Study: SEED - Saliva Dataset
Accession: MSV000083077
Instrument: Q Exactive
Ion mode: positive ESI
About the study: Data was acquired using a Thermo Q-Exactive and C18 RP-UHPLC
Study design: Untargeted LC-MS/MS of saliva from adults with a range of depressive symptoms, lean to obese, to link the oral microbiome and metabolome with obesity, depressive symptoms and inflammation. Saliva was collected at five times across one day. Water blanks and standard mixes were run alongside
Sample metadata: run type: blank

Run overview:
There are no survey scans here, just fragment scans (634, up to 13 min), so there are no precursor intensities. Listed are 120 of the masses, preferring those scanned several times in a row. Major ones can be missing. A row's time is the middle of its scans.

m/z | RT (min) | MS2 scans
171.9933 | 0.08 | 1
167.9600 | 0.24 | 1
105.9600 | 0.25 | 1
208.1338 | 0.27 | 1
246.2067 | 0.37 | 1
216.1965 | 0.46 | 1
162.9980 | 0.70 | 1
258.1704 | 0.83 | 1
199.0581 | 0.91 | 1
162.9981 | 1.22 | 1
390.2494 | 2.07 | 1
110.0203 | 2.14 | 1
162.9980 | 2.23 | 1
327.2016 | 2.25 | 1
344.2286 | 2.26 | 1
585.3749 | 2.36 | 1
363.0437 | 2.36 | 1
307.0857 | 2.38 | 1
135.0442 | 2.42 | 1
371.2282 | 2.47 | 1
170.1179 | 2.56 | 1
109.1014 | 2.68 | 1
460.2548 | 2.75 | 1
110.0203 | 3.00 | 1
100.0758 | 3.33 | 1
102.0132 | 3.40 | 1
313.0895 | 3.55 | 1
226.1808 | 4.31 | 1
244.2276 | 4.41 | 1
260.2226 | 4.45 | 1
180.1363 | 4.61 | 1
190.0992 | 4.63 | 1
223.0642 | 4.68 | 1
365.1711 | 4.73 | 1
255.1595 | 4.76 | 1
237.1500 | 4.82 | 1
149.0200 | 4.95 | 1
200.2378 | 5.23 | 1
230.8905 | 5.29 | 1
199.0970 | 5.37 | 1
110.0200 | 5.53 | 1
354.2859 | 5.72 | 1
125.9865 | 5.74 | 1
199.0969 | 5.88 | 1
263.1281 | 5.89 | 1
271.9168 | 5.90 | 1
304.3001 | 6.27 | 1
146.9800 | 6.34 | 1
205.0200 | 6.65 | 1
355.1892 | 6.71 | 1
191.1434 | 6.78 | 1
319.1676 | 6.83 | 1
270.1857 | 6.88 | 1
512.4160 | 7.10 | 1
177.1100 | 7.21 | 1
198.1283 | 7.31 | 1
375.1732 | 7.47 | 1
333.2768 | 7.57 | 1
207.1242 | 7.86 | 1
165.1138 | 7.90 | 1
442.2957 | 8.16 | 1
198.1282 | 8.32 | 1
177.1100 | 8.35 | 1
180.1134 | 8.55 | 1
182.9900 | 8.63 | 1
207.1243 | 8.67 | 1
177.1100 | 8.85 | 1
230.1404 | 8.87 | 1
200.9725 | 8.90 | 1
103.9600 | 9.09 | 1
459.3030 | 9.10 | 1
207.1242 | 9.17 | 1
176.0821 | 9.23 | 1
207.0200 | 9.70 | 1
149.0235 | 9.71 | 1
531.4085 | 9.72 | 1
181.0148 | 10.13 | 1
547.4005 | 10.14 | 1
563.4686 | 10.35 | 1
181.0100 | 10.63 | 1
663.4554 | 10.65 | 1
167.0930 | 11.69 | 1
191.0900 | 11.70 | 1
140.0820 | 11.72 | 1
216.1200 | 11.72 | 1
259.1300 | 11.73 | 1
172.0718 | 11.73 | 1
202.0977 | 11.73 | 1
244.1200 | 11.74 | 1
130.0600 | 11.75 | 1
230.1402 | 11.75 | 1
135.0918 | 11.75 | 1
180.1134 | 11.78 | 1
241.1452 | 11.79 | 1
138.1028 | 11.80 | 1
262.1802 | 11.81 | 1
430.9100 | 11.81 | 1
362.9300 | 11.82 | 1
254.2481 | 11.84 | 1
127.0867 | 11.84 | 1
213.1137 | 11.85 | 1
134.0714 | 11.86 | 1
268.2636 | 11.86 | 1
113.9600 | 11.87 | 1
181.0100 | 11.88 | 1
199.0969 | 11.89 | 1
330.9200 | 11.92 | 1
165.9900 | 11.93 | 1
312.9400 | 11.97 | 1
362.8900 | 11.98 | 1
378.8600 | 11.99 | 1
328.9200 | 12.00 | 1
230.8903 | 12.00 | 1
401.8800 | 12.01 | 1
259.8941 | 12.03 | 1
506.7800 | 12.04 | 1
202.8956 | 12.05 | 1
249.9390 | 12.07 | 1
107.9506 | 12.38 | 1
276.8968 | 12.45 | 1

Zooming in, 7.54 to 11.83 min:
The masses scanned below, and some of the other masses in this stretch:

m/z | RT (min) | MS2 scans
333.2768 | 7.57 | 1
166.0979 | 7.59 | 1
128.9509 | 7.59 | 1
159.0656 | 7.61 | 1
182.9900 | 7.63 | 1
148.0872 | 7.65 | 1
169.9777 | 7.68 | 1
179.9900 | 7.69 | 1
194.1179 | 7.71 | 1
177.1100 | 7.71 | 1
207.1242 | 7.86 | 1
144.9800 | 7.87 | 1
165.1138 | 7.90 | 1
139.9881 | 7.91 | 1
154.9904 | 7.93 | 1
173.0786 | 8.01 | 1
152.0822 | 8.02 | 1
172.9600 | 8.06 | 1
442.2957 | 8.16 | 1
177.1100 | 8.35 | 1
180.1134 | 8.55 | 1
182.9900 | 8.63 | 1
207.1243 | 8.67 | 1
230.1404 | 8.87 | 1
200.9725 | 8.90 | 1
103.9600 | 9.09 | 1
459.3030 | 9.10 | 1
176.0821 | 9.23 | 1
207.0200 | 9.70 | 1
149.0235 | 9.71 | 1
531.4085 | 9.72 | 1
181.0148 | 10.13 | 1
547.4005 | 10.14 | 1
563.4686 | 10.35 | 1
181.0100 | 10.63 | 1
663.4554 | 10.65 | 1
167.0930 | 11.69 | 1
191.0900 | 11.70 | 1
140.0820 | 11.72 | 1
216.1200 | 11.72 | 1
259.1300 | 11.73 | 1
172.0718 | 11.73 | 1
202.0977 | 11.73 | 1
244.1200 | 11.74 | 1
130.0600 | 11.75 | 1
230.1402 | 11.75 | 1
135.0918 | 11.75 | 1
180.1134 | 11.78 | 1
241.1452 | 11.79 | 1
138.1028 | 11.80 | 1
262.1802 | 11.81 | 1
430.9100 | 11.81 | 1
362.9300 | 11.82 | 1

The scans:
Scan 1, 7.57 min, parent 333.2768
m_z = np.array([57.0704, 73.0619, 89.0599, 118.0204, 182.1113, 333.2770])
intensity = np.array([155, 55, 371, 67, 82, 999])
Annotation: Tentative composition C20H38NaO2+.
Annotated peaks:
57.0704: C4H9+
333.2770: C20H38NaO2+ (precursor)

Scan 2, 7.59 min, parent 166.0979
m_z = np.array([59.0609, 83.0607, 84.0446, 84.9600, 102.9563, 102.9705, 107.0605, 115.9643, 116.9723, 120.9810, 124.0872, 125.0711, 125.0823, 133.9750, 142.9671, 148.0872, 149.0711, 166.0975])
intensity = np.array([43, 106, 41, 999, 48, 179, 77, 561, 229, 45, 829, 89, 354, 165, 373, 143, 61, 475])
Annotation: Tentative composition C8H12N3O+. Some main peaks are unassigned, so the spectrum may be mixed.

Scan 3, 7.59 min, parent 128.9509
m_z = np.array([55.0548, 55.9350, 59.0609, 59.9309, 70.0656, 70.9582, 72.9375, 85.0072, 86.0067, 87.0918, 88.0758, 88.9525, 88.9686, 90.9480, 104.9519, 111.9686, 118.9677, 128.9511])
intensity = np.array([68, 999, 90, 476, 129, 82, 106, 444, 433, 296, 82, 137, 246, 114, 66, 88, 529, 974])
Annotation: Likely inorganic or metal-containing ion.

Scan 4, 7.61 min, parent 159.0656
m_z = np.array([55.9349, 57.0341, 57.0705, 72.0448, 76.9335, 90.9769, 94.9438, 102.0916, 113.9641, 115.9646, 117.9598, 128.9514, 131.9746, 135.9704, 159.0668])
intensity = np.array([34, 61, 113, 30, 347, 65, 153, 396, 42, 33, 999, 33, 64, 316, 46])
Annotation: Likely inorganic or metal-containing ion. A better scan would help confirm this.

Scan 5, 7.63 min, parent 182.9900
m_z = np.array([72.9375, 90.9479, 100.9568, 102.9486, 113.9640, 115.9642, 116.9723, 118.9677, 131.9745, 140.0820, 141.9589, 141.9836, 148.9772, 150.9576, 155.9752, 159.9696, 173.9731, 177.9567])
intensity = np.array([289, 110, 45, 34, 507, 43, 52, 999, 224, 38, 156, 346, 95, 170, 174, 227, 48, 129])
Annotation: Likely inorganic or metal-containing ion.

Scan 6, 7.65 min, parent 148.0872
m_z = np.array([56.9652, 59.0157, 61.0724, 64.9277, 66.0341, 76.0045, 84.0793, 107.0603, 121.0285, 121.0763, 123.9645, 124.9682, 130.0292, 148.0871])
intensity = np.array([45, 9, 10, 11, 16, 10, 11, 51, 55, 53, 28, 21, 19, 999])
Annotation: Ion formula C8H10N3+; adduct and structure open. A better scan would help confirm this.

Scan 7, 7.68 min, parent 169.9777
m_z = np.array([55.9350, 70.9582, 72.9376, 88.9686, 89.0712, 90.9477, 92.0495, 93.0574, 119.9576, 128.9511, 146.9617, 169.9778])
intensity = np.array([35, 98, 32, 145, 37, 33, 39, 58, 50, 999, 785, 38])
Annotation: Likely inorganic or metal-containing ion.

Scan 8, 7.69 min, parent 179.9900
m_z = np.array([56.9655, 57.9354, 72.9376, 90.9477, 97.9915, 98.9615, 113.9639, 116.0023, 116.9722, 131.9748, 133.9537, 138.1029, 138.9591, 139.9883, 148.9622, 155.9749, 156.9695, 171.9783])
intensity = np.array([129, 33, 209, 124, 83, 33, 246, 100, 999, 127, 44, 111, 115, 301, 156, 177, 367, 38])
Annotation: Likely inorganic or metal-containing ion.

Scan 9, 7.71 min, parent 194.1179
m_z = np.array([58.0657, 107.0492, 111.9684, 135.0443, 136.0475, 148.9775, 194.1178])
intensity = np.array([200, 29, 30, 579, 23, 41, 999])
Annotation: Tentatively (4-carboxyphenyl)methyl-trimethylazanium, C[N+](C)(C)Cc1ccc(C(=O)O)cc1 (C11H16NO2, [M]+).
Annotated peaks:
58.0657: C3H8N+
107.0492: C7H7O+ (C4H9NO lost)
135.0443: C8H7O2+ (C3H9N lost)
194.1178: C11H16NO2+ (precursor)
Structure candidates for C11H16NO2 [M]+, most likely first:
(4-carboxyphenyl)methyl-trimethylazanium, C[N+](C)(C)Cc1ccc(C(=O)O)cc1: 58%
(3-carboxyphenyl)methyl-trimethylazanium, C[N+](C)(C)Cc1cccc(C(=O)O)c1: 6%
none of these: 36%

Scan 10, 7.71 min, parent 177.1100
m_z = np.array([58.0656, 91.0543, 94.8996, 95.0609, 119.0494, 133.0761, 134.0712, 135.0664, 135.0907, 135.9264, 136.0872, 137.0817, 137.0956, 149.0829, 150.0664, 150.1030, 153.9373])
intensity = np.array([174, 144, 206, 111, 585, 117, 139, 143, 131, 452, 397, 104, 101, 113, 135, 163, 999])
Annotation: No formula scored well. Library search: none.

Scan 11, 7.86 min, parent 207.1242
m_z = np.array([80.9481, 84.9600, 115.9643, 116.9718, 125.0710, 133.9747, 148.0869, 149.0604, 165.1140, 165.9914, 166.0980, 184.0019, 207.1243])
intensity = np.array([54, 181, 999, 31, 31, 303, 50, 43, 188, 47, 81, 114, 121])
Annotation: Tentative composition C10H15N4O+. This ion alone may not settle the call. Some main peaks are unassigned, so the spectrum may be mixed.

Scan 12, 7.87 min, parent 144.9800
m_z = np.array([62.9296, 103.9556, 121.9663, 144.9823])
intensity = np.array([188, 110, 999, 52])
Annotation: Likely inorganic or metal-containing ion.

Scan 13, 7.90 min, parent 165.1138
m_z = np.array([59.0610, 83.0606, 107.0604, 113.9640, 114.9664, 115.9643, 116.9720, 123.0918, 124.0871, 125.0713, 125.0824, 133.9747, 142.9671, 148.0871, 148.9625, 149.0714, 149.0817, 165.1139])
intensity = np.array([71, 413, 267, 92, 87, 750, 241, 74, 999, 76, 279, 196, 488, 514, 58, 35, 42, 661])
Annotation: Tentative composition C8H13N4+.
Annotated peaks:
59.0610: C2H7N2+
83.0606: C4H7N2+ (C4H6N2 lost)
107.0604: C6H7N2+ (C2H6N2 lost)
123.0918: C7H11N2+ (CH2N2 lost)
124.0871: C6H10N3+ (C2H3N lost)
125.0824: C5H9N4+ (C3H4 lost)
148.0871: C8H10N3+ (NH3 lost)
149.0817: C7H9N4+ (CH4 lost)
165.1139: C8H13N4+ (precursor)

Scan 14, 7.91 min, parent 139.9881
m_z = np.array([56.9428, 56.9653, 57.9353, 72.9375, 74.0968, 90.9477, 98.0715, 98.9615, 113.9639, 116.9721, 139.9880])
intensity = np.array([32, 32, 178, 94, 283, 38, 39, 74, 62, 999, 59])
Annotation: Likely inorganic or metal-containing ion. A better scan would help confirm this.

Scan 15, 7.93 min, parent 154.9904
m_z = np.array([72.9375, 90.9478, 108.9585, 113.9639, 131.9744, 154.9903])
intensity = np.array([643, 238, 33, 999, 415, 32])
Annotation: Likely inorganic or metal-containing ion.

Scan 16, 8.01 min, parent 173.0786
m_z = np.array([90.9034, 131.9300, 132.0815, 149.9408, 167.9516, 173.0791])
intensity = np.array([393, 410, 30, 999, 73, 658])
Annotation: Likely inorganic or metal-containing ion.

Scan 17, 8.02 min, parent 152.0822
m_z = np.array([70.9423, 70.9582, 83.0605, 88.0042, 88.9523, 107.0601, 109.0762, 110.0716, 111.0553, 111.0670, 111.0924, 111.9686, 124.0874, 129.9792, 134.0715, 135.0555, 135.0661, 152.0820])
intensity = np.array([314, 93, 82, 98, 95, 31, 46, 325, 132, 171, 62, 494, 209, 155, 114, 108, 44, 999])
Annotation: Tentative composition C7H10N3O+. A better scan would help confirm this.

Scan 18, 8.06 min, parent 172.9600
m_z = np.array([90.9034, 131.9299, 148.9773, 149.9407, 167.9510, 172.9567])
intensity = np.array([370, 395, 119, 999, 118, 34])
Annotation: Likely inorganic or metal-containing ion.

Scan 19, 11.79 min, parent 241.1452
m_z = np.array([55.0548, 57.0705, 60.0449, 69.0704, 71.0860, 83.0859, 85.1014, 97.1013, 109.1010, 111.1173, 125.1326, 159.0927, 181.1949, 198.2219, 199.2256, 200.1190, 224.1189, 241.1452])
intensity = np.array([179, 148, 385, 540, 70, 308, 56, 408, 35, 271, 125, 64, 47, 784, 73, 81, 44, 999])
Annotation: No formula scored well. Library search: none.

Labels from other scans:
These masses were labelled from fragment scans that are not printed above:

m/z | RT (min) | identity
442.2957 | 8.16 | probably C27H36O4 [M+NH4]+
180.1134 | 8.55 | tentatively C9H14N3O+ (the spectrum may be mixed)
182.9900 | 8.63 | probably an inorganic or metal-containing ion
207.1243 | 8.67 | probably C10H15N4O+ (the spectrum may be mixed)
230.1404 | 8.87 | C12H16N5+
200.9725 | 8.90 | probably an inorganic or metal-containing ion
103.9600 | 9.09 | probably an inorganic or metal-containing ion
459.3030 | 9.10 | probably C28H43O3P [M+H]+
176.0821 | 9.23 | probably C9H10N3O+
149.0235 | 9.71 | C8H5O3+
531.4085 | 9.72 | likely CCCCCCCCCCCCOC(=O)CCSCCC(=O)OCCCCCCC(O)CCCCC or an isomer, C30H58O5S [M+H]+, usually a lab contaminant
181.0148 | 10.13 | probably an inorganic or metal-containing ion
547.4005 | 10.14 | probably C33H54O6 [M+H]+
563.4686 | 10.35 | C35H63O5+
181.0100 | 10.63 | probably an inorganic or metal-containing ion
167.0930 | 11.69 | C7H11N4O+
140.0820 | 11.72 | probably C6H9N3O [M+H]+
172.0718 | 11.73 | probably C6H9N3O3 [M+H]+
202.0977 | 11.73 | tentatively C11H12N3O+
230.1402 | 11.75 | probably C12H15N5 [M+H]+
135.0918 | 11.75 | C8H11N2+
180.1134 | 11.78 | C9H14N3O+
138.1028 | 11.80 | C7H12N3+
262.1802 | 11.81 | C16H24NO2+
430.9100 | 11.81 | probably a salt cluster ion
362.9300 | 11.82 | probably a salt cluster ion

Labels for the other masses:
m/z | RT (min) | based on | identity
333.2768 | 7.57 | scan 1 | tentatively C20H38NaO2+
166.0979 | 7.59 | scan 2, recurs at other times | tentatively C8H12N3O+ (the spectrum may be mixed) (perhaps background, or a peak's tail)
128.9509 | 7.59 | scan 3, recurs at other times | probably an inorganic or metal-containing ion (perhaps background, or a peak's tail)
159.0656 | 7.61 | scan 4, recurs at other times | probably an inorganic or metal-containing ion (perhaps background, or a peak's tail)
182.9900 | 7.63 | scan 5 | probably an inorganic or metal-containing ion
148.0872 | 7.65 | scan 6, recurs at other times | probably C8H10N3+ (perhaps background, or a peak's tail)
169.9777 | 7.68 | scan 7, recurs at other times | probably an inorganic or metal-containing ion (perhaps background, or a peak's tail)
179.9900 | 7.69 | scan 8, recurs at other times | probably an inorganic or metal-containing ion (perhaps background, or a peak's tail)
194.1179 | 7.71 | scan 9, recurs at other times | tentatively (4-carboxyphenyl)methyl-trimethylazanium, C11H16NO2 [M]+, usually a lab contaminant (perhaps background, or a peak's tail)
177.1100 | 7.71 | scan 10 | not assigned
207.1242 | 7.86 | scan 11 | tentatively C10H15N4O+ (the spectrum may be mixed)
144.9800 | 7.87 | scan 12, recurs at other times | probably an inorganic or metal-containing ion (perhaps background, or a peak's tail)
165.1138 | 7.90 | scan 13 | tentatively C8H13N4+
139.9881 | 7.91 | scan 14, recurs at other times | probably an inorganic or metal-containing ion (perhaps background, or a peak's tail)
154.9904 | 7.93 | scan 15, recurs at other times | probably an inorganic or metal-containing ion (perhaps background, or a peak's tail)
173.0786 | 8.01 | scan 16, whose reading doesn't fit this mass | not assigned
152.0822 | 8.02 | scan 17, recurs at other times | tentatively C7H10N3O+ (perhaps background, or a peak's tail)
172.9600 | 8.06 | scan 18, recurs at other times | probably an inorganic or metal-containing ion (perhaps background, or a peak's tail)
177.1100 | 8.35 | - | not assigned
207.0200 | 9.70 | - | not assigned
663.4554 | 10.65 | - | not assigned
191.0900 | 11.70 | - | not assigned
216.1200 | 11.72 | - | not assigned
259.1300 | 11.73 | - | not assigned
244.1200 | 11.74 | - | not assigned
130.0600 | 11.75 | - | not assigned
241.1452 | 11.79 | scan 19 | not assigned